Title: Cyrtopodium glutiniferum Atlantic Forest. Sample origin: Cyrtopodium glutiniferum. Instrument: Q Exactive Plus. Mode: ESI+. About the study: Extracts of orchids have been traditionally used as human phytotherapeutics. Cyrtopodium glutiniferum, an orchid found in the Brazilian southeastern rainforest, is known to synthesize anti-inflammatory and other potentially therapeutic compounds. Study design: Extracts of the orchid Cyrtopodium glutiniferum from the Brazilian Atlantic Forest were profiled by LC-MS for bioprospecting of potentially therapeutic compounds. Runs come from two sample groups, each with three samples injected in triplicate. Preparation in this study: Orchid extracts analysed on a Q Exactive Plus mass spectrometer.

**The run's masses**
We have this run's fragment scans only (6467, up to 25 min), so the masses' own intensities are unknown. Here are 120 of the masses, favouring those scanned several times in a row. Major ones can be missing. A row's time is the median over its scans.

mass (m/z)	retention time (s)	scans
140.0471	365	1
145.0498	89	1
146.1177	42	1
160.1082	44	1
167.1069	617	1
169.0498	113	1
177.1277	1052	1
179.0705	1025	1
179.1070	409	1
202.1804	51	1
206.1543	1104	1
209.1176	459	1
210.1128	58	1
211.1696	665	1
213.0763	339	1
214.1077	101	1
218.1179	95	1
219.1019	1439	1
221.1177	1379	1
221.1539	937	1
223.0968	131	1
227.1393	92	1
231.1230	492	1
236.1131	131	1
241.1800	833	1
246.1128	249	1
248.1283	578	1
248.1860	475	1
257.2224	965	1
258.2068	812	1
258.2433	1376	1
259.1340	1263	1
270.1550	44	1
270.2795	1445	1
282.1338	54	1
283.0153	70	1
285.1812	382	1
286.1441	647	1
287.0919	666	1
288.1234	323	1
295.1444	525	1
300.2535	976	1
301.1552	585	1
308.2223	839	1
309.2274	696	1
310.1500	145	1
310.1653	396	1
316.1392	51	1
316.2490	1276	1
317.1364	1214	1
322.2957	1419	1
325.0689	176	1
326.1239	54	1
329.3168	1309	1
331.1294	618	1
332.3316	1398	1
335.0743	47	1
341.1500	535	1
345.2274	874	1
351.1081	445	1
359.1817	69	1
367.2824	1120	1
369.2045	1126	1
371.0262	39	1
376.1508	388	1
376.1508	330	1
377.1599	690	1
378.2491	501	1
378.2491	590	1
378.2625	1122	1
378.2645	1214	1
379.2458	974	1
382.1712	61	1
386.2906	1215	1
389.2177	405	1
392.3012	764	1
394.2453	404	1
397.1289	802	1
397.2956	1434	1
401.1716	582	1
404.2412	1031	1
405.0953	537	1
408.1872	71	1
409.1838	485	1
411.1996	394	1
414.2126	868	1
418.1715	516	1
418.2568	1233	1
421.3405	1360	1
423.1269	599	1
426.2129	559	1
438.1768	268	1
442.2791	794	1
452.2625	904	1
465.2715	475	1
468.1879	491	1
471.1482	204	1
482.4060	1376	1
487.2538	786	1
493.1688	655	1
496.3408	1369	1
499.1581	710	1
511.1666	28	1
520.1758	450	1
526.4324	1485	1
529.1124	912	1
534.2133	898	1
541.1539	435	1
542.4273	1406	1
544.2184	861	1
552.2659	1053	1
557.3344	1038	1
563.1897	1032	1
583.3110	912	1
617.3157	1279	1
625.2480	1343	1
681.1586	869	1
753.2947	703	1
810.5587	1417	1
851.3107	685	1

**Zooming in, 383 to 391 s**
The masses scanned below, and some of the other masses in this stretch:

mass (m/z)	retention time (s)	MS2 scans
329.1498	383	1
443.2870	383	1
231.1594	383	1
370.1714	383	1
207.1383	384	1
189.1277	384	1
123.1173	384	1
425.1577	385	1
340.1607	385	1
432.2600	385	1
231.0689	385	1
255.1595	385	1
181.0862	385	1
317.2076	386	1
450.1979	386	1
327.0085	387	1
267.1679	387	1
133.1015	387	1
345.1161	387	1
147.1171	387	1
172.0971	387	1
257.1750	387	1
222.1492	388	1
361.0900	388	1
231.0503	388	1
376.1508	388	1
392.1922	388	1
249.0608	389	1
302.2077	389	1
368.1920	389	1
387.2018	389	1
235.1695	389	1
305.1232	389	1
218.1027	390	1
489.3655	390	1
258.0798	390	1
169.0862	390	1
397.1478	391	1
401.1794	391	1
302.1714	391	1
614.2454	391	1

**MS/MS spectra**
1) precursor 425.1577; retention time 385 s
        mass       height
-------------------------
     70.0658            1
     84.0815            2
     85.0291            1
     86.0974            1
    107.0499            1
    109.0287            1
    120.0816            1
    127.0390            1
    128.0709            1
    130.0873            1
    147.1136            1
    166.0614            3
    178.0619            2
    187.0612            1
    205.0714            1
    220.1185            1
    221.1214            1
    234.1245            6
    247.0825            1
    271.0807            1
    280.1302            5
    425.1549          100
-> Small ions: 166.0614 C7H8N3O2+, 147.1136 C6H15N2O2+, 130.0873 C6H12NO2+, 128.0709 C6H10NO2+, 120.0816 C8H10N+, 109.0287 C6H5O2+, 107.0499 C7H7O+, 85.0291 C4H5O2+, 84.0815 C5H10N+, 70.0658 C4H8N+. Commonly read as 84.0815 (lysine or pipecolate immonium), though other structures fit.

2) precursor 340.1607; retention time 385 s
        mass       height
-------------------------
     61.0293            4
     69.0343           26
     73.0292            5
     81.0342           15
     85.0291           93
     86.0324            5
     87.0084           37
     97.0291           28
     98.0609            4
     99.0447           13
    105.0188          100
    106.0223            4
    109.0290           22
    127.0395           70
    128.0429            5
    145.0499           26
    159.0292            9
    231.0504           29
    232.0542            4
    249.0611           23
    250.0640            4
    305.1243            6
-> Ion C13H26NO9+, likely [M+NH4]+ of C13H22O9; structure open. Confidence 0.99.
Peaks: 61.0293: C2H5O2+; 69.0343: C4H5O+; 73.0292: C3H5O2+; 81.0342: C5H5O+; 85.0291: C4H5O2+; 87.0084: C3H3O3+; 97.0291: C5H5O2+; 99.0447: C5H7O2+; 105.0188: C3H5O4+; 109.0290: C6H5O2+; 127.0395: C6H7O3+; 145.0499: C6H9O4+; 159.0292: C6H7O5+; 305.1243: C13H21O8+
Chance of each structure for C13H22O9 [M+NH4]+: 0.11 CCCCOC1OC(COC(=O)CC(=O)O)C(O)C(O)C1O (in silico); 0.03 CC(C)COC1OC(COC(=O)CC(=O)O)C(O)C(O)C1O (in silico); 0.86 none of these

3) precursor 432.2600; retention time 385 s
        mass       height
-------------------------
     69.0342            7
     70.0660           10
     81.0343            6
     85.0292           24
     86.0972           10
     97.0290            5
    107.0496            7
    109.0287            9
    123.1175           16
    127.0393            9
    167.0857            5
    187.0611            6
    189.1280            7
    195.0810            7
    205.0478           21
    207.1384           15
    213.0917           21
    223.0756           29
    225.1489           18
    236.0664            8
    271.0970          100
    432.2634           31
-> Small ions: 127.0393 C6H7O3+, 123.1175 C9H15+, 109.0287 C6H5O2+, 107.0496 C7H7O+, 97.0290 C5H5O2+, 86.0972 C5H12N+, 85.0292 C4H5O2+, 81.0343 C5H5O+, 69.0342 C4H5O+.

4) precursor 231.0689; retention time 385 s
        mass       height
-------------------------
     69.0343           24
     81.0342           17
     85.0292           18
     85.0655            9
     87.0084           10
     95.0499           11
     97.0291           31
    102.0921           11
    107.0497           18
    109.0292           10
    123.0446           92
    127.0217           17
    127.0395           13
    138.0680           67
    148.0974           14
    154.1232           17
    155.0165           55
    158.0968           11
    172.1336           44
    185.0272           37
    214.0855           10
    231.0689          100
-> Tentative composition C10H15O4S+. Confidence 0.82.
Peaks: 69.0343: C4H5O+; 81.0342: C5H5O+; 85.0292: C4H5O2+; 85.0655: C5H9O+; 87.0084: C3H3O3+; 95.0499: C6H7O+; 97.0291: C5H5O2+; 107.0497: C7H7O+; 109.0292: C6H5O2+; 123.0446: C7H7O2+; 127.0217: C6H7OS+; 127.0395: C6H7O3+; 138.0680: C8H10O2+•; 155.0165: C7H7O2S+; 185.0272: C8H9O3S+; 231.0689: C10H15O4S+ precursor

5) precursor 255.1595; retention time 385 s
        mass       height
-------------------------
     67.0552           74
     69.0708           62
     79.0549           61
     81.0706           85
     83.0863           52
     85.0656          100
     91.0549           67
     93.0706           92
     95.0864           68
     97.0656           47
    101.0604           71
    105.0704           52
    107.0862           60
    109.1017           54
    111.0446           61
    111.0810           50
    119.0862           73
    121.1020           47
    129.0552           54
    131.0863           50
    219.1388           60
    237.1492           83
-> Ion formula C14H23O4+; adduct and structure open. Confidence 1.00.
Peaks: 67.0552: C5H7+; 69.0708: C5H9+; 79.0549: C6H7+; 81.0706: C6H9+; 83.0863: C6H11+; 85.0656: C5H9O+; 91.0549: C7H7+; 93.0706: C7H9+; 95.0864: C7H11+; 97.0656: C6H9O+; 101.0604: C5H9O2+; 105.0704: C8H9+; 107.0862: C8H11+; 109.1017: C8H13+; 111.0446: C6H7O2+; 111.0810: C7H11O+; 119.0862: C9H11+; 121.1020: C9H13+; 129.0552: C6H9O3+; 131.0863: C10H11+; 219.1388: C14H19O2+; 237.1492: C14H21O3+

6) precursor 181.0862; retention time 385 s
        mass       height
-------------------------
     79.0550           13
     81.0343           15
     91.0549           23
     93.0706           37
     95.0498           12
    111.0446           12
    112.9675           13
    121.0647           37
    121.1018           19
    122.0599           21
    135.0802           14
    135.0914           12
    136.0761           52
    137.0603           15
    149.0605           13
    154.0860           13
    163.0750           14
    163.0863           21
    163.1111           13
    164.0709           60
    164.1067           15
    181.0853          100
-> Losses from the precursor: H2O to 163.0750, CH4O to 149.0605, CH2O2 to 135.0802, C2H4O2 to 121.0647. Small ions: 137.0603 C8H9O2+, 136.0761 C8H10NO+, 121.1018 C9H13+, 111.0446 C6H7O2+, 95.0498 C6H7O+, 93.0706 C7H9+, 91.0549 C7H7+, 81.0343 C5H5O+, 79.0550 C6H7+. Commonly read as 136.0761 (tyrosine immonium), 91.0549 (benzyl or tropylium), though other structures fit.

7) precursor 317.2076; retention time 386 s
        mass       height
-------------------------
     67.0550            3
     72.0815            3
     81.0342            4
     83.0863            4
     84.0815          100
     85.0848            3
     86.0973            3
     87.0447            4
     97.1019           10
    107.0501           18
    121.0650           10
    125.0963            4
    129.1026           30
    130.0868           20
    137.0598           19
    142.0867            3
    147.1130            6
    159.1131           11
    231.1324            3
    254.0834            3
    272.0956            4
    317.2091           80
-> Ion C15H29N2O5+, likely [M+H]+ of C15H28N2O5; structure open. Confidence 0.95. Class: Carboxylic acids and derivatives.
Peaks: 84.0815: C5H10N+; 97.1019: C7H13+; 107.0501: C7H7O+; 121.0650: C8H9O+; 129.1026: C6H13N2O+; 130.0868: C6H12NO2+; 137.0598: C8H9O2+; 147.1130: C6H15N2O2+; 159.1131: C7H15N2O2+; 317.2091: C15H29N2O5+ precursor
Chance of each structure for C15H28N2O5 [M+H]+: 0.15 9-[[(1S)-5-amino-1-carboxypentyl]amino]-9-oxononanoic acid, NCCCCC(NC(=O)CCCCCCCC(=O)O)C(=O)O (in silico); 0.07 9-[[(5S)-5-amino-5-carboxypentyl]amino]-9-oxononanoic acid, NC(CCCCNC(=O)CCCCCCCC(=O)O)C(=O)O; 0.78 none of these

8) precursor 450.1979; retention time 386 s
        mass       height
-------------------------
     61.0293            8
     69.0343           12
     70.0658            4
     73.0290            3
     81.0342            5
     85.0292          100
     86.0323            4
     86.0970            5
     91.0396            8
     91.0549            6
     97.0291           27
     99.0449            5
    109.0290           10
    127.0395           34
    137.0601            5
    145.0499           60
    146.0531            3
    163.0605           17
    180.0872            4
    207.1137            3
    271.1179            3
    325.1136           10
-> Ion C19H32NO11+, likely [M+NH4]+ of C19H28O11; structure open. Confidence 0.99.
Peaks: 61.0293: C2H5O2+; 69.0343: C4H5O+; 81.0342: C5H5O+; 85.0292: C4H5O2+; 91.0396: C3H7O3+; 91.0549: C7H7+; 97.0291: C5H5O2+; 99.0449: C5H7O2+; 109.0290: C6H5O2+; 127.0395: C6H7O3+; 137.0601: C8H9O2+; 145.0499: C6H9O4+; 163.0605: C6H11O5+; 325.1136: C12H21O10+

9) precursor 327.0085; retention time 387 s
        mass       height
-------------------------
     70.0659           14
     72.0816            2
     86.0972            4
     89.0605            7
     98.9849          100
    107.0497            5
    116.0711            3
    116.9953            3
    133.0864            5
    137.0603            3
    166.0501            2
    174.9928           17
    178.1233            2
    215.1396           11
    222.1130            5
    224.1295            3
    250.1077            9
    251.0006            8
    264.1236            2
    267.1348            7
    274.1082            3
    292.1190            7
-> Small ions: 89.0605 C4H9O2+, 70.0659 C4H8N+.

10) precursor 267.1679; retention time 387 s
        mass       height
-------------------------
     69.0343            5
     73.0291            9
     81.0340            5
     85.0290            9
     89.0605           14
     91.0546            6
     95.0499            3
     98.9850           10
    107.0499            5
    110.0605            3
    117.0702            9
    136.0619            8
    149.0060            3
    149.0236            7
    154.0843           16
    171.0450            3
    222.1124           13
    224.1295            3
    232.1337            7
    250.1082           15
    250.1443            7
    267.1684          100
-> Small ions: 89.0605 C4H9O2+, 85.0290 C4H5O2+, 73.0291 C3H5O2+. Commonly read as 89.0605 (polyethylene glycol unit), though other structures fit.

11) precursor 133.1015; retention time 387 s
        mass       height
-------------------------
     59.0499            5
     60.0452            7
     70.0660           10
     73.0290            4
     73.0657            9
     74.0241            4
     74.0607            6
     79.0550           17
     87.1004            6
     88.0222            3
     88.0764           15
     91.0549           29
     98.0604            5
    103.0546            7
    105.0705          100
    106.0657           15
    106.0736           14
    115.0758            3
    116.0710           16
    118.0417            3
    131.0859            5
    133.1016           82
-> Ion formula C10H13+; adduct and structure open. Confidence 1.00. Class: Benzene and substituted derivatives.
Peaks: 79.0550: C6H7+; 91.0549: C7H7+; 103.0546: C8H7+; 105.0705: C8H9+; 133.1016: C10H13+ precursor

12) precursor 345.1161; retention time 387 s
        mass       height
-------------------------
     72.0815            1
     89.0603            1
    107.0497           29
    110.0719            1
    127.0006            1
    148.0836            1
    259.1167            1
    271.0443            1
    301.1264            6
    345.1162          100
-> Appears at about the same time as scan 2, and the two masses fit one molecule, C13H22O9, as [M+NH4]+ there and [M+Na]+ here. So this ion is probably C13H22NaO9+.
Peaks: 107.0497: C7H7O+; 259.1167: C10H20NaO6+; 301.1264: C12H22NaO7+; 345.1162: C13H22NaO9+ precursor

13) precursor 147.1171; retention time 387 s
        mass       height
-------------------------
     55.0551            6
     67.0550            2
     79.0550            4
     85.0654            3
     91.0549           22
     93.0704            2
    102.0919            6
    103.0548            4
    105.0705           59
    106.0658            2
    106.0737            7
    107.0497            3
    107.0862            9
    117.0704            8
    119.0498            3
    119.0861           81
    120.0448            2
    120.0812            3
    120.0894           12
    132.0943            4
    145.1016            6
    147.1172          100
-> Ion formula C11H15+; adduct and structure open. Confidence 1.00.
Peaks: 55.0551: C4H7+; 79.0550: C6H7+; 91.0549: C7H7+; 103.0548: C8H7+; 105.0705: C8H9+; 107.0862: C8H11+; 117.0704: C9H9+; 119.0861: C9H11+; 147.1172: C11H15+ precursor

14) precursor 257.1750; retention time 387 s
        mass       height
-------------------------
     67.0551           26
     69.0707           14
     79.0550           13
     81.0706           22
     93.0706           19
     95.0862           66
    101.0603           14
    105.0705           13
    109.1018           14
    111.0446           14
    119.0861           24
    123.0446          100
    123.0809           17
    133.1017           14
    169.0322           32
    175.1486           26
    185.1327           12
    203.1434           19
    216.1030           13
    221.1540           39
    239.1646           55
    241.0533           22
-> Ion formula C14H25O4+; adduct and structure open. Confidence 1.00.
Peaks: 67.0551: C5H7+; 69.0707: C5H9+; 79.0550: C6H7+; 81.0706: C6H9+; 93.0706: C7H9+; 95.0862: C7H11+; 101.0603: C5H9O2+; 105.0705: C8H9+; 109.1018: C8H13+; 111.0446: C6H7O2+; 119.0861: C9H11+; 123.0446: C7H7O2+; 123.0809: C8H11O+; 133.1017: C10H13+; 175.1486: C13H19+; 185.1327: C14H17+; 203.1434: C14H19O+; 221.1540: C14H21O2+; 239.1646: C14H23O3+

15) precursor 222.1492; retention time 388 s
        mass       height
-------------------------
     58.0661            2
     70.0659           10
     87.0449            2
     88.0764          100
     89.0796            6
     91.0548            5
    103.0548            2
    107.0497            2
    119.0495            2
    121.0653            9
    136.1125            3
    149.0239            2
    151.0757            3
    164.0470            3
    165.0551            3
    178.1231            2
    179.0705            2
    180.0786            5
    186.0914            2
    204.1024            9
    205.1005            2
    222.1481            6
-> Ion formula C13H20NO2+; adduct and structure open. Confidence 0.99.
Peaks: 70.0659: C4H8N+; 88.0764: C4H10NO+; 91.0548: C7H7+; 121.0653: C8H9O+; 222.1481: C13H20NO2+ precursor

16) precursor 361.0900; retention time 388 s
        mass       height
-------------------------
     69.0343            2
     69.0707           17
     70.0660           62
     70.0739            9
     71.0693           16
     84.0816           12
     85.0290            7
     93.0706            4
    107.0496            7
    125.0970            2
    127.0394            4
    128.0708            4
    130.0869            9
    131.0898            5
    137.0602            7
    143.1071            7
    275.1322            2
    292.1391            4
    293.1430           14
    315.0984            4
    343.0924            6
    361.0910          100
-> Appears at about the same time as scan 2, and together they fit one molecule, C13H22O9, as [M+NH4]+ there and [M+K]+ here. From this scan alone: Small ions: 143.1071 C8H15O2+, 130.0869 C6H12NO2+, 128.0708 C6H10NO2+, 127.0394 C6H7O3+, 107.0496 C7H7O+, 93.0706 C7H9+, 85.0290 C4H5O2+, 84.0816 C5H10N+. Commonly read as 84.0816 (lysine or pipecolate immonium), though other structures fit.

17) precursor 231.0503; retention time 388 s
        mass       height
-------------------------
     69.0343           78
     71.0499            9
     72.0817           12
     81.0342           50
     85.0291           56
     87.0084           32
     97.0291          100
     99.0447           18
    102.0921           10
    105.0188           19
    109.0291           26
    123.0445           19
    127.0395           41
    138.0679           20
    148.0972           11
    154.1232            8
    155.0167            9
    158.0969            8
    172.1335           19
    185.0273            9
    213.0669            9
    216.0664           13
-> Ion formula C9H11O7+; adduct and structure open. Confidence 0.99.
Peaks: 69.0343: C4H5O+; 71.0499: C4H7O+; 81.0342: C5H5O+; 85.0291: C4H5O2+; 87.0084: C3H3O3+; 97.0291: C5H5O2+; 99.0447: C5H7O2+; 105.0188: C3H5O4+; 109.0291: C6H5O2+; 123.0445: C7H7O2+; 127.0395: C6H7O3+
Chance of each structure: 0.11 O=C(O)CC(=O)OCC1OC(O)C(O)C(O)C1O as [M+H-2H2O]+; 0.07 O=C(O)CC(=O)OC1C(O)C(O)OC(CO)C1O as [M+H-2H2O]+; 0.05 O=C1CC(=O)OC2C(O)C(O)OC(CO1)C2O as [M+H-H2O]+; 0.77 none of these

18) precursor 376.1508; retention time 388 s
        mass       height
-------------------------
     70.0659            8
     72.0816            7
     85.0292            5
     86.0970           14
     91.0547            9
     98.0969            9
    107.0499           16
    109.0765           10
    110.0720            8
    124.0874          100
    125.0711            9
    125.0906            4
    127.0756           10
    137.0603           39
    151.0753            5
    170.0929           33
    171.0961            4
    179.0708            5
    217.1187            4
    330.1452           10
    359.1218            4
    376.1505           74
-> Ion C18H22N3O6+, likely [M+H]+ of C18H21N3O6; structure open. Confidence 0.83. Class: Carboxylic acids and derivatives.
Peaks: 70.0659: C4H8N+; 72.0816: C4H10N+; 85.0292: C4H5O2+; 86.0970: C5H12N+; 91.0547: C7H7+; 98.0969: C6H12N+; 107.0499: C7H7O+; 109.0765: C6H9N2+; 110.0720: C5H8N3+; 124.0874: C6H10N3+; 125.0711: C6H9N2O+; 127.0756: C7H11O2+; 137.0603: C8H9O2+; 151.0753: C9H11O2+; 170.0929: C7H12N3O2+; 179.0708: C10H11O3+; 217.1187: C9H17N2O4+; 376.1505: C18H22N3O6+ precursor

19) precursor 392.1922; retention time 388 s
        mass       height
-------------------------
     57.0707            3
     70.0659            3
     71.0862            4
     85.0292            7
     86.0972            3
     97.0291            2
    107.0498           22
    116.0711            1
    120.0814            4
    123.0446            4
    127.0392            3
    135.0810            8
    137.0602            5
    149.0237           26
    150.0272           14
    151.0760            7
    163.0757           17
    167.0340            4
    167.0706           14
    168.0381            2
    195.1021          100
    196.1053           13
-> Ion C17H30NO9+, likely [M+NH4]+ of C17H26O9; structure open. Confidence 0.95.
Peaks: 71.0862: C5H11+; 85.0292: C4H5O2+; 107.0498: C7H7O+; 135.0810: C9H11O+; 137.0602: C8H9O2+; 149.0237: C8H5O3+; 151.0760: C9H11O2+; 163.0757: C10H11O2+; 167.0706: C9H11O3+; 195.1021: C11H15O3+

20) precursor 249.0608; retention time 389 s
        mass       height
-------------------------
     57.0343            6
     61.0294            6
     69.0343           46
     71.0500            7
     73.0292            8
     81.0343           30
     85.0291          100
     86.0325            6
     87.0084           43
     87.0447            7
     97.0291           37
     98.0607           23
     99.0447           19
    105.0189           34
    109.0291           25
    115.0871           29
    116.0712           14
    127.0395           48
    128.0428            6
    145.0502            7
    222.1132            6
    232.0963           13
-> Ion formula C9H13O8+; adduct and structure open. Confidence 0.96.
Peaks: 57.0343: C3H5O+; 61.0294: C2H5O2+; 69.0343: C4H5O+; 71.0500: C4H7O+; 73.0292: C3H5O2+; 81.0343: C5H5O+; 85.0291: C4H5O2+; 87.0084: C3H3O3+; 87.0447: C4H7O2+; 97.0291: C5H5O2+; 99.0447: C5H7O2+; 105.0189: C3H5O4+; 109.0291: C6H5O2+; 127.0395: C6H7O3+; 145.0502: C6H9O4+
Chance of each structure for C9H14O9 [M+H-H2O]+: 0.26 O=C(O)CC(=O)OCC1OC(O)C(O)C(O)C1O; 0.74 none of these

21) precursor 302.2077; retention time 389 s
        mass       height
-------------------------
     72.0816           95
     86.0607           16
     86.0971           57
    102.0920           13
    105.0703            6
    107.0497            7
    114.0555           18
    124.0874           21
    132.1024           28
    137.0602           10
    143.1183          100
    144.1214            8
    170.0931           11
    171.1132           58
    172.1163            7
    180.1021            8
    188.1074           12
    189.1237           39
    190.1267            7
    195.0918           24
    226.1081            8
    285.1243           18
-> Ion C14H28N3O4+, likely [M+H]+ of C14H27N3O4; structure open. Confidence 0.91.
Peaks: 72.0816: C4H10N+; 86.0607: C4H8NO+; 86.0971: C5H12N+; 102.0920: C5H12NO+; 105.0703: C8H9+; 107.0497: C7H7O+; 114.0555: C5H8NO2+; 124.0874: C6H10N3+; 132.1024: C6H14NO2+; 137.0602: C8H9O2+; 143.1183: C7H15N2O+; 170.0931: C7H12N3O2+; 171.1132: C8H15N2O2+; 188.1074: C12H14NO+; 189.1237: C8H17N2O3+
Chance of each structure for C14H27N3O4 [M+H]+: 0.09 Ala-Val-Ile, CCC(C)C(NC(=O)C(NC(=O)C(C)N)C(C)C)C(=O)O; 0.09 Ala-Val-Leu, CC(C)CC(NC(=O)C(NC(=O)C(C)N)C(C)C)C(=O)O; 0.82 none of these

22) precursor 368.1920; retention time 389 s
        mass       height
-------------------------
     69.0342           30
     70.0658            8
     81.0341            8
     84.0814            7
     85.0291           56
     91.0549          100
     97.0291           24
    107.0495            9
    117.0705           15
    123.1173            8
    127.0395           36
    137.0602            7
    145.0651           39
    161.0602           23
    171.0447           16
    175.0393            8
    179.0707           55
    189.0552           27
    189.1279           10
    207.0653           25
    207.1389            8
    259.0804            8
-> Small ions: 145.0651 C10H9O+, 127.0395 C6H7O3+, 123.1173 C9H15+, 117.0705 C9H9+, 107.0495 C7H7O+, 97.0291 C5H5O2+, 91.0549 C7H7+, 85.0291 C4H5O2+, 84.0814 C5H10N+, 81.0341 C5H5O+, 70.0658 C4H8N+, 69.0342 C4H5O+. Commonly read as 91.0549 (benzyl or tropylium), though other structures fit.

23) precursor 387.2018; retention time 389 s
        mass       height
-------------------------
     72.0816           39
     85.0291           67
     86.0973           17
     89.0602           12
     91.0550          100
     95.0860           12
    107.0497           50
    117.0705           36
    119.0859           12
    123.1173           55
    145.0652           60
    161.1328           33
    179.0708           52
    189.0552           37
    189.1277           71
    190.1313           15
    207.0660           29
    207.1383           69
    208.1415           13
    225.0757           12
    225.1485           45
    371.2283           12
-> Losses from the precursor: C6H10O5 to 225.1485, C6H12O6 to 207.1383. Small ions: 161.1328 C12H17+, 145.0652 C10H9O+, 123.1173 C9H15+, 119.0859 C9H11+, 117.0705 C9H9+, 107.0497 C7H7O+, 95.0860 C7H11+, 91.0550 C7H7+, 89.0602 C4H9O2+, 86.0973 C5H12N+, 85.0291 C4H5O2+, 72.0816 C4H10N+. Commonly read as 91.0550 (benzyl or tropylium), 86.0973 (leucine or isoleucine immonium), though other structures fit.

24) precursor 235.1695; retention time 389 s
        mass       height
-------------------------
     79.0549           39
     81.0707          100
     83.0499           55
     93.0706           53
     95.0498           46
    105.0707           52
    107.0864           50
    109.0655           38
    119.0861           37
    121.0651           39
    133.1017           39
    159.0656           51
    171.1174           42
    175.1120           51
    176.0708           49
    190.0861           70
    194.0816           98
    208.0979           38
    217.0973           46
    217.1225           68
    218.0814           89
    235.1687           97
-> Small ions: 133.1017 C10H13+, 121.0651 C8H9O+, 119.0861 C9H11+, 109.0655 C7H9O+, 107.0864 C8H11+, 105.0707 C8H9+, 95.0498 C6H7O+, 93.0706 C7H9+, 83.0499 C5H7O+, 81.0707 C6H9+, 79.0549 C6H7+.

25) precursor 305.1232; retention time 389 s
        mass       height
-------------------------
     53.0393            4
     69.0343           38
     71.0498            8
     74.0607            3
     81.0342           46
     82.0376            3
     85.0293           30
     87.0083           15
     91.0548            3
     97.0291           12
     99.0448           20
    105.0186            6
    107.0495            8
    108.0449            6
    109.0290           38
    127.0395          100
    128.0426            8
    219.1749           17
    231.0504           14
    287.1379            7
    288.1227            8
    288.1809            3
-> Comes out with scan 2, and together they fit one molecule, C13H22O9, as [M+NH4]+ there and [M+H-H2O]+ here. That would make the ion C13H21O8+.
Peaks: 69.0343: C4H5O+; 71.0498: C4H7O+; 81.0342: C5H5O+; 85.0293: C4H5O2+; 87.0083: C3H3O3+; 97.0291: C5H5O2+; 99.0448: C5H7O2+; 105.0186: C3H5O4+; 107.0495: C7H7O+; 109.0290: C6H5O2+; 127.0395: C6H7O3+; 231.0504: C9H11O7+

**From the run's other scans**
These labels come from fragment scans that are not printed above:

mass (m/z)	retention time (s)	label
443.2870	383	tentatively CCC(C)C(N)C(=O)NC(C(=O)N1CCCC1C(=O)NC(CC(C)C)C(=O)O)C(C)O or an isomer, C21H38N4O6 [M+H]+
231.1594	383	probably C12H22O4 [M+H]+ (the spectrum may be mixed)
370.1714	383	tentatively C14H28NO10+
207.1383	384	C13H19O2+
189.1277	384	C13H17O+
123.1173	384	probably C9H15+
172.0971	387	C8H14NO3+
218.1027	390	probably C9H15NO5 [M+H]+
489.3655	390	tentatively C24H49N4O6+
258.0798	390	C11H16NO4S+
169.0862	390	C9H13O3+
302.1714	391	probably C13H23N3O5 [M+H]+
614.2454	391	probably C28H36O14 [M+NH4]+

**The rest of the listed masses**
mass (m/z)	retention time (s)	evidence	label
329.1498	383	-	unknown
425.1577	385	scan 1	unknown
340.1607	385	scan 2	probably C13H22O9 [M+NH4]+
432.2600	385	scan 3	unknown
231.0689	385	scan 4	tentatively C10H15O4S+
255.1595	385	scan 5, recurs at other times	C14H23O4+ (perhaps background, or a peak's tail)
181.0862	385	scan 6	unknown
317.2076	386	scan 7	probably C15H28N2O5 [M+H]+
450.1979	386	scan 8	probably C19H28O11 [M+NH4]+
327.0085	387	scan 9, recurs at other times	unknown (perhaps background, or a peak's tail)
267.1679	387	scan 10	unknown
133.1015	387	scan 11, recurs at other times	C10H13+ (perhaps background, or a peak's tail)
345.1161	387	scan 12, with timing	probably [M+Na]+ of the molecule that gives 340.1607 (C13H22O9)
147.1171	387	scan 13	C11H15+
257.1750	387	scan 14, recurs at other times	C14H25O4+ (perhaps background, or a peak's tail)
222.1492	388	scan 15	C13H20NO2+
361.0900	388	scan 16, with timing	probably [M+K]+ of the molecule that gives 340.1607 (C13H22O9)
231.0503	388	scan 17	C9H11O7+
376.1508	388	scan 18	probably C18H21N3O6 [M+H]+
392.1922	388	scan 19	probably C17H26O9 [M+NH4]+
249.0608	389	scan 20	C9H13O8+
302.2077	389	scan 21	probably C14H27N3O4 [M+H]+
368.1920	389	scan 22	unknown
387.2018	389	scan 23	unknown
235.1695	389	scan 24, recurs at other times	unknown (perhaps background, or a peak's tail)
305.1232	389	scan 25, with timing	probably [M+H-H2O]+ of the molecule that gives 340.1607 (C13H22O9)
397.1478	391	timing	probably [M+Na]+ of the molecule that gives 392.1922 (C17H26O9)
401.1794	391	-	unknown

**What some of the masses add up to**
- At 385 s, 4 masses probably come from one molecule, C13H22O9: 340.1607 [M+NH4]+, 345.1161 [M+Na]+, 361.0900 [M+K]+ and 305.1232 [M+H-H2O]+.
- At 388 s, 2 masses probably come from one molecule, C17H26O9: 392.1922 [M+NH4]+ and 397.1478 [M+Na]+.